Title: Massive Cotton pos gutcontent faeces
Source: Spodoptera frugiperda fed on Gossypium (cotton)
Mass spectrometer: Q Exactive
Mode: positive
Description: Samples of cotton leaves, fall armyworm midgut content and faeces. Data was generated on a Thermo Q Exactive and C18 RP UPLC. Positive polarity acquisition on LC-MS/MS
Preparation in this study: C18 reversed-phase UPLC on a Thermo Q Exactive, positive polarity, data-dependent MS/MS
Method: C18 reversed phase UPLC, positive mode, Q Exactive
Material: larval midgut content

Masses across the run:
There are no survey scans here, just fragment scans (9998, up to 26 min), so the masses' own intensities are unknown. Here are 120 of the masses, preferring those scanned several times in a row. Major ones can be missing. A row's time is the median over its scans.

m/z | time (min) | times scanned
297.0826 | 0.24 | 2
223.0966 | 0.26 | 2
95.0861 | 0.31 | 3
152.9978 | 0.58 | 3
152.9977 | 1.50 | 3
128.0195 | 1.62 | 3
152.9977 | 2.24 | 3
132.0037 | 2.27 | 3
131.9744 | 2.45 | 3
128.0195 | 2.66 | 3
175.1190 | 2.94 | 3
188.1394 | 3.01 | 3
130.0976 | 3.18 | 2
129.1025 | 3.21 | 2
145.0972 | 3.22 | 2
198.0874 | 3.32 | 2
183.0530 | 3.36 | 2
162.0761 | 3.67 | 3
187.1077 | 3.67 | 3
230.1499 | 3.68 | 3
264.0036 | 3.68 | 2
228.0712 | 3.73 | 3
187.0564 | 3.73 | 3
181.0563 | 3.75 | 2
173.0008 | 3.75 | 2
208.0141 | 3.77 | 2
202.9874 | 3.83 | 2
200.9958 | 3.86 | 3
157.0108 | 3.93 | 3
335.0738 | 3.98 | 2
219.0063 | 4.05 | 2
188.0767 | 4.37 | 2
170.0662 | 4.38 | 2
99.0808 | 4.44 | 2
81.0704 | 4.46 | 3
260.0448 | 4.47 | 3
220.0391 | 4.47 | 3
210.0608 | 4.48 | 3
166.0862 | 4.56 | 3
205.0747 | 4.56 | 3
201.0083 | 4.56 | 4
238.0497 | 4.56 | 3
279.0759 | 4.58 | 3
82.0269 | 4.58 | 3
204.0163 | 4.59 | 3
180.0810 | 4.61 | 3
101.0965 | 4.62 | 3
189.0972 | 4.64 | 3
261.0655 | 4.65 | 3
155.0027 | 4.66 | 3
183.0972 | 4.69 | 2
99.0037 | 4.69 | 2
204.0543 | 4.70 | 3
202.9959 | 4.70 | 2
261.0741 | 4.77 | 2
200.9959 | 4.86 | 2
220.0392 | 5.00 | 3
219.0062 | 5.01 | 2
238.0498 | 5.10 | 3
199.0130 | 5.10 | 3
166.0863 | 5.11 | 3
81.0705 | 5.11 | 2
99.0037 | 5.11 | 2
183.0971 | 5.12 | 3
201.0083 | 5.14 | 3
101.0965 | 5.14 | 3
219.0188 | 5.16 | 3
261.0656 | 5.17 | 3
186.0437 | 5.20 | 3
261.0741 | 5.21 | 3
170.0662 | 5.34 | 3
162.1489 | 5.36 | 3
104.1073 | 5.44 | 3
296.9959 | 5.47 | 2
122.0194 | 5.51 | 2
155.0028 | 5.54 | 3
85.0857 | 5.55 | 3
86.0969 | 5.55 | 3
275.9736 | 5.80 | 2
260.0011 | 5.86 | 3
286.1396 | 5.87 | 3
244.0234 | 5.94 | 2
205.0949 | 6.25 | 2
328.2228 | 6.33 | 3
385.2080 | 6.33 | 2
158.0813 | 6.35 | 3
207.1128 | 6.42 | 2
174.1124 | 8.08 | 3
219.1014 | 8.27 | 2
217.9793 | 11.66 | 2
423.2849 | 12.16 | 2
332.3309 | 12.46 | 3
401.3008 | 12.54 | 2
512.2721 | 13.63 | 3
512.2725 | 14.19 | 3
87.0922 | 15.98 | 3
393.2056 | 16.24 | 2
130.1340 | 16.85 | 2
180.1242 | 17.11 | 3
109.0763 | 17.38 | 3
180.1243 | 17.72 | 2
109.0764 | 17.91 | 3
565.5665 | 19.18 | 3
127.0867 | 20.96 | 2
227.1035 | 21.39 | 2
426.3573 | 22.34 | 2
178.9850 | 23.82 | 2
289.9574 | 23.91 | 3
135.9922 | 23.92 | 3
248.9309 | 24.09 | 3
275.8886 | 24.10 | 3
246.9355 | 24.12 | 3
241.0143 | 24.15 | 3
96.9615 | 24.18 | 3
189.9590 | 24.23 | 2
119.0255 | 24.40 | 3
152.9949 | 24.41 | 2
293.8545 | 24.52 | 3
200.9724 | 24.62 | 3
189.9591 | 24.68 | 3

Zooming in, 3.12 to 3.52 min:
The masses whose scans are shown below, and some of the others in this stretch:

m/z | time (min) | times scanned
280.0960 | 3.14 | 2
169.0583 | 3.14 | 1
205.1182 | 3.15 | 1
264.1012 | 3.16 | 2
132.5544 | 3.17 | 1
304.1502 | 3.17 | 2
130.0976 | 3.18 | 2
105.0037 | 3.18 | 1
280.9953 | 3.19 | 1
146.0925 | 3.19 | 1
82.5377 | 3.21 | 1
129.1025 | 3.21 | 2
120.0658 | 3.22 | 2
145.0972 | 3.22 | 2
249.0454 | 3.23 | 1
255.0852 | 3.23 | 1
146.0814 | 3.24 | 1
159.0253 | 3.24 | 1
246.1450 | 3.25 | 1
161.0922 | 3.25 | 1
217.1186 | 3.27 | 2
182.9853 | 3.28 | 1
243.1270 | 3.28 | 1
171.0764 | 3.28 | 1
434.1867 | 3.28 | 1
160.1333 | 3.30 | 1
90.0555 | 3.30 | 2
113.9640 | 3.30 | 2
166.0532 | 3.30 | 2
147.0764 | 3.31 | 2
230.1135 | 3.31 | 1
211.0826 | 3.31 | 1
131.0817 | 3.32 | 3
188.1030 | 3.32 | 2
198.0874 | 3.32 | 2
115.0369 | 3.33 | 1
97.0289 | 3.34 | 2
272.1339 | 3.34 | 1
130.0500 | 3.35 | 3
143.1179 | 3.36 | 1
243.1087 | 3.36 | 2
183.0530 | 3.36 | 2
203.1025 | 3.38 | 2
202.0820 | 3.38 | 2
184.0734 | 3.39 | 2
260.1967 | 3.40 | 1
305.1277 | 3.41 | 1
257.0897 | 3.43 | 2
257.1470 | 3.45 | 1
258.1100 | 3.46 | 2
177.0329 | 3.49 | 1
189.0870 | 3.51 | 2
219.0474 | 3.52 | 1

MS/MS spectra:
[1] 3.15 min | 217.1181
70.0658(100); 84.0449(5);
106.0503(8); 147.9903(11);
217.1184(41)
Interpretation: Tentatively prolylthreonine, CC(O)C(NC(=O)C1CCCN1)C(=O)O or a related isomer (C9H16N2O4, [M+H]+).
Fragment ions:
217.1184 = C9H17N2O4+ precursor
106.0503 = C3H8NO3+
84.0449 = C4H6NO+
70.0658 = C4H8N+

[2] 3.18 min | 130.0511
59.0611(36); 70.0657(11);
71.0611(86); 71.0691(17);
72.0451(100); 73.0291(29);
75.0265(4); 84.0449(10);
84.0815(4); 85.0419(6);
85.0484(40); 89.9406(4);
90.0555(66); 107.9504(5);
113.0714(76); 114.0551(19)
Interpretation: Neutral losses: CH2O2 to 84.0449. Fragments with one fitting formula: 114.0551 C5H8NO2+, 90.0555 C3H8NO2+, 84.0449 C4H6NO+, 73.0291 C3H5O2+, 72.0451 C3H6NO+, 70.0657 C4H8N+.

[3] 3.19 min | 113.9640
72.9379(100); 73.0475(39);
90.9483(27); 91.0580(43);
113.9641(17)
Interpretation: Likely iron adduct ion: FeC2H4NO+.

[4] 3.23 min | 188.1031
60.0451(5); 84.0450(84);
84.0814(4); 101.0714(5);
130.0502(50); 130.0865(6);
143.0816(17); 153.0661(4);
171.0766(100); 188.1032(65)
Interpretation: Likely formula C7H13N3O3 ([M+H]+, ion C7H14N3O3+).
Fragment ions:
188.1032 = C7H14N3O3+ precursor
171.0766 = C7H11N2O3+ loss of NH3
153.0661 = C7H9N2O2+ loss of H2O + NH3
143.0816 = C6H11N2O2+ loss of CH3NO
130.0865 = C6H12NO2+ loss of CH2N2O
130.0502 = C5H8NO3+ loss of C2H6N2
101.0714 = C4H9N2O+ loss of C3H5NO2
84.0814 = C5H10N+
84.0450 = C4H6NO+
60.0451 = C2H6NO+
Possible structures for C7H13N3O3 [M+H]+ (probability):
13% CC(=N)NC(=O)CCC(N)C(=O)O (in silico)
5% CC(=O)NC(CCC(=N)N)C(=O)O (in silico)
5% 5-amino-2-(1-aminoethylideneamino)-5-oxopentanoic acid, CC(N)=NC(CCC(N)=O)C(=O)O
77% none of these

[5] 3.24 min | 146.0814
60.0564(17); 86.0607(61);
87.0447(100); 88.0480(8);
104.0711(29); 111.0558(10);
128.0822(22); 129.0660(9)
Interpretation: Composition C6H12NO3+; not identified further.
Fragment ions:
104.0711 = C4H10NO2+ loss of C2H2O
87.0447 = C4H7O2+ loss of C2H5NO
86.0607 = C4H8NO+ loss of C2H4O2

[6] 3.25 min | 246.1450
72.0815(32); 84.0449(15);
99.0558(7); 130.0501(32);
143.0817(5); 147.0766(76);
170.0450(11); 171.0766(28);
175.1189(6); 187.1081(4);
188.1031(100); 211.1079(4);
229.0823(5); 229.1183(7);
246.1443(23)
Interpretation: Composition C10H20N3O4+; not identified further. Another ion of the same compound would help confirm this.
Fragment ions:
246.1443 = C10H20N3O4+ precursor
229.1183 = C10H17N2O4+ loss of NH3
211.1079 = C10H15N2O3+ loss of H2O + NH3
188.1031 = C7H14N3O3+ loss of C3H6O
187.1081 = C8H15N2O3+ loss of C2H5NO
171.0766 = C7H11N2O3+ loss of C3H9NO
147.0766 = C5H11N2O3+ loss of C5H9NO
143.0817 = C6H11N2O2+
130.0501 = C5H8NO3+
99.0558 = C4H7N2O+
84.0449 = C4H6NO+
72.0815 = C4H10N+

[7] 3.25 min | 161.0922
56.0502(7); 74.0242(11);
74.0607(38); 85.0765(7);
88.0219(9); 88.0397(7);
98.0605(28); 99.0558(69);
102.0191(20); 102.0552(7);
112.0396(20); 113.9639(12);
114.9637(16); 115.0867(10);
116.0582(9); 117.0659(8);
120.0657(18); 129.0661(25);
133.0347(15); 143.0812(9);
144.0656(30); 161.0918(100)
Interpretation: Likely formula C6H12N2O3 ([M+H]+, ion C6H13N2O3+). Class: Carboxylic acids and derivatives.
Fragment ions:
161.0918 = C6H13N2O3+ precursor
144.0656 = C6H10NO3+ loss of NH3
143.0812 = C6H11N2O2+ loss of H2O
129.0661 = C5H9N2O2+ loss of CH4O
120.0657 = C4H10NO3+ loss of C2H3N
117.0659 = C4H9N2O2+ loss of C2H4O
115.0867 = C5H11N2O+ loss of CH2O2
112.0396 = C5H6NO2+
102.0552 = C4H8NO2+ loss of C2H5NO
102.0191 = C3H4NO3+ loss of C3H9N
99.0558 = C4H7N2O+ loss of C2H6O2
98.0605 = C5H8NO+ loss of CH5NO2
88.0397 = C3H6NO2+ loss of C3H7NO
85.0765 = C4H9N2+ loss of C2H4O3
74.0607 = C3H8NO+ loss of C3H5NO2
74.0242 = C2H4NO2+ loss of C4H9NO
56.0502 = C3H6N+

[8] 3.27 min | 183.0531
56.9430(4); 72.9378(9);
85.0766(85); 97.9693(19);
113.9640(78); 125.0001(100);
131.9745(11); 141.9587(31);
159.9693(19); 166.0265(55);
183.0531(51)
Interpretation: Likely formula C6H12N2O2 ([M+K]+, ion C6H12KN2O2+). Class: Carboxylic acids and derivatives. Another ion of the same compound would help confirm this.
Fragment ions:
183.0531 = C6H12KN2O2+ precursor
166.0265 = C6H9KNO2+ loss of NH3
125.0001 = C4H6KO2+ loss of C2H6N2
85.0766 = C4H9N2+ loss of C2H3KO2

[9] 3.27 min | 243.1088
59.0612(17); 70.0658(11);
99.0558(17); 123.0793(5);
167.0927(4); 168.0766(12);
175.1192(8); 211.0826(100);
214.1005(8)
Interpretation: Composition C9H15N4O4+; not identified further.
Fragment ions:
211.0826 = C8H11N4O3+ loss of CH4O
168.0766 = C7H10N3O2+ loss of C2H5NO2
167.0927 = C7H11N4O+ loss of C2H4O3
99.0558 = C4H7N2O+
70.0658 = C4H8N+
59.0612 = C2H7N2+

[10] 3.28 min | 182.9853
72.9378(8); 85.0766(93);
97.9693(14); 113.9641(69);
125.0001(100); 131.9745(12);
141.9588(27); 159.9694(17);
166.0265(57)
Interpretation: Likely inorganic or metal-containing ion. This scan alone may not settle the call.

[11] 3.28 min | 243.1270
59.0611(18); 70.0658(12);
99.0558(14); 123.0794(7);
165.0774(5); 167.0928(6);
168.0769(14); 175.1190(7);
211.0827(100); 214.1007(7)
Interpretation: Fragments with one fitting formula: 99.0558 C4H7N2O+, 70.0658 C4H8N+, 59.0611 C2H7N2+.

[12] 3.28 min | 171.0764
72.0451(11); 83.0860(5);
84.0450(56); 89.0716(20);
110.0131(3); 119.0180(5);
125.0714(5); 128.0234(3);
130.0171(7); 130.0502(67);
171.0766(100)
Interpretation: Elutes with scan 4, and the two masses fit one molecule, C7H13N3O3, as [M+H]+ there and [M+H-NH3]+ here. That would make the ion C7H11N2O3+.
Fragment ions:
171.0766 = C7H11N2O3+ precursor
130.0502 = C5H8NO3+ loss of C2H3N
125.0714 = C6H9N2O+ loss of CH2O2
89.0716 = C3H9N2O+ loss of C4H2O2
84.0450 = C4H6NO+ loss of C3H5NO2
83.0860 = C6H11+ loss of CN2O3
72.0451 = C3H6NO+ loss of C4H5NO2

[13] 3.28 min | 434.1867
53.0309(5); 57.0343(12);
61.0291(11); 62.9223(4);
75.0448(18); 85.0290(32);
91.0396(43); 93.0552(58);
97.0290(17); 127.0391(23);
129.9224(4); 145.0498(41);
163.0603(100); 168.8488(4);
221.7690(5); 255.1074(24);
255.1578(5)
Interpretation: Likely formula C15H28O13 ([M+NH4]+, ion C15H32NO13+). Class: Glycerolipids.
Fragment ions:
255.1074 = C9H19O8+
163.0603 = C6H11O5+
145.0498 = C6H9O4+
127.0391 = C6H7O3+
97.0290 = C5H5O2+
93.0552 = C3H9O3+
91.0396 = C3H7O3+
85.0290 = C4H5O2+
75.0448 = C3H7O2+
61.0291 = C2H5O2+
57.0343 = C3H5O+
Possible structures for C15H28O13 [M+NH4]+ (probability):
9% OCC(O)COC1OC(COC2OC(CO)C(O)C(O)C2O)C(O)C(O)C1O
5% OCC1OC(OCC(O)COC2OC(CO)C(O)C(O)C2O)C(O)C(O)C1O
4% 2-(D-glucopyranosyloxy)-3-hydroxypropyl D-galactopyranoside, OCC(COC1OC(CO)C(O)C(O)C1O)OC1OC(CO)C(O)C(O)C1O
82% none of these

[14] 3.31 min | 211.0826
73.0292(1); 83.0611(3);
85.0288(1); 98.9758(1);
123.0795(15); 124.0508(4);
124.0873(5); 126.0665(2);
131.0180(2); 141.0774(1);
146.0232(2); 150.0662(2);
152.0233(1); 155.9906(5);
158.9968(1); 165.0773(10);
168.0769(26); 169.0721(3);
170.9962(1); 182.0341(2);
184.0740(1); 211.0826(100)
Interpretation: Composition C8H11N4O3+; not identified further.
Fragment ions:
211.0826 = C8H11N4O3+ precursor
169.0721 = C6H9N4O2+ loss of C2H2O
168.0769 = C7H10N3O2+ loss of HNCO
165.0773 = C7H9N4O+ loss of CH2O2
150.0662 = C7H8N3O+ loss of CH3NO2
141.0774 = C5H9N4O+ loss of C3H2O2
126.0665 = C5H8N3O+ loss of C3H3NO2
124.0873 = C6H10N3+ loss of C2HNO3
124.0508 = C5H6N3O+ loss of C3H5NO2
123.0795 = C6H9N3+•
85.0288 = C4H5O2+
83.0611 = C4H7N2+
73.0292 = C3H5O2+

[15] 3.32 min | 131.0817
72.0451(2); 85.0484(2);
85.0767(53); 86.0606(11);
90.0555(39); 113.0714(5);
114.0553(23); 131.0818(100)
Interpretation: Composition C5H11N2O2+; not identified further.
Fragment ions:
131.0818 = C5H11N2O2+ precursor
114.0553 = C5H8NO2+ loss of NH3
113.0714 = C5H9N2O+ loss of H2O
90.0555 = C3H8NO2+ loss of C2H3N
86.0606 = C4H8NO+ loss of CH3NO
85.0767 = C4H9N2+ loss of CH2O2
72.0451 = C3H6NO+ loss of C2H5NO

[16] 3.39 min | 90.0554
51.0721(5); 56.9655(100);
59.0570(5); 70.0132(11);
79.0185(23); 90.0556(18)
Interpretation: Tentative composition C3H8NO2+. Much of the strong signal is not assigned to this ion.

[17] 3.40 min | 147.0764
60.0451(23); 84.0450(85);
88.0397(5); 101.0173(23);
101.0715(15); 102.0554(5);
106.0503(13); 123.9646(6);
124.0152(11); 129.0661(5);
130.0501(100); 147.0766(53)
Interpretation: [M+H]+ of C5H10N2O3, probably Glutamine, NC(=O)CCC(N)C(=O)O.
Fragment ions:
147.0766 = C5H11N2O3+ precursor
130.0501 = C5H8NO3+ loss of NH3
129.0661 = C5H9N2O2+ loss of H2O
106.0503 = C3H8NO3+ loss of C2H3N
102.0554 = C4H8NO2+ loss of CH3NO
101.0715 = C4H9N2O+ loss of CH2O2
88.0397 = C3H6NO2+ loss of C2H5NO
84.0450 = C4H6NO+ loss of CH5NO2
60.0451 = C2H6NO+ loss of C3H5NO2
Possible structures for C5H10N2O3 [M+H]+ (probability):
78% Glutamine, NC(=O)CCC(N)C(=O)O
22% none of these

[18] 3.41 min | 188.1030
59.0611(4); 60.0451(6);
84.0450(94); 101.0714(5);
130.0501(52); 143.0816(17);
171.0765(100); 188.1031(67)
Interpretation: Likely formula C7H13N3O3 ([M+H]+, ion C7H14N3O3+). Class: Carboxylic acids and derivatives.
Fragment ions:
188.1031 = C7H14N3O3+ precursor
171.0765 = C7H11N2O3+ loss of NH3
143.0816 = C6H11N2O2+ loss of CH3NO
130.0501 = C5H8NO3+ loss of C2H6N2
101.0714 = C4H9N2O+ loss of C3H5NO2
84.0450 = C4H6NO+
60.0451 = C2H6NO+
59.0611 = C2H7N2+
Possible structures for C7H13N3O3 [M+H]+ (probability):
13% CC(=N)NC(=O)CCC(N)C(=O)O (in silico)
5% CC(=O)NC(CCC(=N)N)C(=O)O (in silico)
5% 5-amino-2-(1-aminoethylideneamino)-5-oxopentanoic acid, CC(N)=NC(CCC(N)=O)C(=O)O
77% none of these

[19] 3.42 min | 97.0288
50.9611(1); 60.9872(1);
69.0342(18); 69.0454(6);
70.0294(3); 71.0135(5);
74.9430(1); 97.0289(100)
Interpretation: Likely formula C5H4O2 ([M+H]+, ion C5H5O2+). This scan alone may not settle the call.
Fragment ions:
97.0289 = C5H5O2+ precursor
71.0135 = C3H3O2+ loss of C2H2
69.0342 = C4H5O+ loss of CO
Possible structures for C5H4O2 [M+H]+ (probability):
36% 4-Pyrone, O=c1ccocc1
4% C#CC(=O)C=CO (in silico)
60% none of these

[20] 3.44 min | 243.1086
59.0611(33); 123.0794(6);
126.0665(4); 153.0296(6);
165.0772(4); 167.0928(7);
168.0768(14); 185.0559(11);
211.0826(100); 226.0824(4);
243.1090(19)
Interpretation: Composition C9H15N4O4+; not identified further.
Fragment ions:
243.1090 = C9H15N4O4+ precursor
226.0824 = C9H12N3O4+ loss of NH3
211.0826 = C8H11N4O3+ loss of CH4O
185.0559 = C7H9N2O4+ loss of C2H6N2
168.0768 = C7H10N3O2+ loss of C2H5NO2
167.0928 = C7H11N4O+ loss of C2H4O3
165.0772 = C7H9N4O+ loss of C2H6O3
153.0296 = C6H5N2O3+ loss of C3H10N2O
126.0665 = C5H8N3O+
59.0611 = C2H7N2+

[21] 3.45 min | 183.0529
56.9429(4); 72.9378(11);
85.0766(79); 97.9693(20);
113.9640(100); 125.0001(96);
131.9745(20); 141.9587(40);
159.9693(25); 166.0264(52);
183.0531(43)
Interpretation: Tentative composition C4H12N2O4P+.
Fragment ions:
183.0531 = C4H12N2O4P+ precursor
166.0264 = C4H9NO4P+ loss of NH3
125.0001 = C2H6O4P+ loss of C2H6N2
85.0766 = C4H9N2+ loss of H3PO4
Possible structures for C4H11N2O4P [M+H]+ (probability):
12% CC(N)=NCCOP(=O)(O)O (in silico)
88% none of these

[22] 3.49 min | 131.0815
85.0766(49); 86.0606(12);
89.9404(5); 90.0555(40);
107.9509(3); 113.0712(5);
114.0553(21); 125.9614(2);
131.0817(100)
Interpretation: Composition C5H11N2O2+; not identified further.
Fragment ions:
131.0817 = C5H11N2O2+ precursor
114.0553 = C5H8NO2+ loss of NH3
113.0712 = C5H9N2O+ loss of H2O
90.0555 = C3H8NO2+ loss of C2H3N
86.0606 = C4H8NO+ loss of CH3NO
85.0766 = C4H9N2+ loss of CH2O2

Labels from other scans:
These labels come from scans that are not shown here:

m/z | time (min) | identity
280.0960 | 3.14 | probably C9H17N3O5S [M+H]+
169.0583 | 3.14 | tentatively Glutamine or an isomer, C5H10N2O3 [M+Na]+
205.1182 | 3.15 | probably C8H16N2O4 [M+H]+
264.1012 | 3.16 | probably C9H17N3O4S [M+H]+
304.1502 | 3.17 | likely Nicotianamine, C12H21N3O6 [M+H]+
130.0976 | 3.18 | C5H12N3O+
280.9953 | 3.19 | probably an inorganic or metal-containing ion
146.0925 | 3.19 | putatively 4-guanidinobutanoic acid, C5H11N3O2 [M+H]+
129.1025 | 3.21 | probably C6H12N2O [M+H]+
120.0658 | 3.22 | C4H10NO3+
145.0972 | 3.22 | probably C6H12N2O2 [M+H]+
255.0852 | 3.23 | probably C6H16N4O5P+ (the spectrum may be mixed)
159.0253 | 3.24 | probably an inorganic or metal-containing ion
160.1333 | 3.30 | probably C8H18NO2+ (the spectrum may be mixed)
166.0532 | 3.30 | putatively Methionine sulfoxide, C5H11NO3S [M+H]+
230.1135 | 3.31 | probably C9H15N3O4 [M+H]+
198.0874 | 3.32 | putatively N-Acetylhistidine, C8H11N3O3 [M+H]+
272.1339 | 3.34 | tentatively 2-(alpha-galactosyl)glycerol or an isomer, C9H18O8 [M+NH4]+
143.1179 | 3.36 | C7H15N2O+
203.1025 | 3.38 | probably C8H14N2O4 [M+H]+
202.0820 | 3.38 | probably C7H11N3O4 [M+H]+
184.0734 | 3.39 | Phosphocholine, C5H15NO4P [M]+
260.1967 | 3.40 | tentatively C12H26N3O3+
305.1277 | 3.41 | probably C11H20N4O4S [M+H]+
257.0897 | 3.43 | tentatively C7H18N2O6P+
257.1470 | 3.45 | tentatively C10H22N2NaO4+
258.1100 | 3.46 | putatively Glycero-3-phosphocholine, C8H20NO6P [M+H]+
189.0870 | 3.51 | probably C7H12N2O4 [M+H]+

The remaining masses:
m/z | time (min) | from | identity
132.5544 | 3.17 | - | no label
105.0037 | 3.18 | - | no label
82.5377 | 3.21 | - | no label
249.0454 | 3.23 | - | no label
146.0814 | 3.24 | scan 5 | C6H12NO3+
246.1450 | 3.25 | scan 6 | probably C10H20N3O4+
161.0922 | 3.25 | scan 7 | probably C6H12N2O3 [M+H]+
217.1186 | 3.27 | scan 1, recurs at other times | tentatively prolylthreonine or an isomer, C9H16N2O4 [M+H]+ (perhaps background, or a peak's tail)
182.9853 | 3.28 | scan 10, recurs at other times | probably an inorganic or metal-containing ion (perhaps background, or a peak's tail)
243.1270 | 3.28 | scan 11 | no label
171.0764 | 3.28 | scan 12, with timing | probably [M+H-NH3]+ of the molecule that gives 188.1030 (C7H13N3O3)
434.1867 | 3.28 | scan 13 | probably C15H28O13 [M+NH4]+
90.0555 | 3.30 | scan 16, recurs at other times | tentatively C3H8NO2+ (the spectrum may be mixed) (perhaps background, or a peak's tail)
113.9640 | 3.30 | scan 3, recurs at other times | probably an iron adduct ion (perhaps background, or a peak's tail)
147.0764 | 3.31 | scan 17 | likely Glutamine, C5H10N2O3 [M+H]+
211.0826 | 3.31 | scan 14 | C8H11N4O3+
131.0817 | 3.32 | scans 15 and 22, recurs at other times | C5H11N2O2+ (perhaps background, or a peak's tail)
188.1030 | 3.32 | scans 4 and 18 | probably C7H13N3O3 [M+H]+
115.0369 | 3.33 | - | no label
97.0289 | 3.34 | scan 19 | probably C5H4O2 [M+H]+
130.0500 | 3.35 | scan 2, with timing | probably [M+H-NH3]+ of the molecule that gives 147.0764 (likely Glutamine)
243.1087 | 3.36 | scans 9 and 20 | C9H15N4O4+
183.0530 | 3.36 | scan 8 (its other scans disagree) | probably C6H12N2O2 [M+K]+
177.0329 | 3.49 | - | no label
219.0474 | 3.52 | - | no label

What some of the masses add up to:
- At 3.31 min, 2 masses probably come from one molecule, likely Glutamine (C5H10N2O3): 147.0764 [M+H]+ and 130.0500 [M+H-NH3]+.
- At 3.32 min, 2 masses probably come from one molecule, C7H13N3O3: 188.1030 [M+H]+ and 171.0764 [M+H-NH3]+.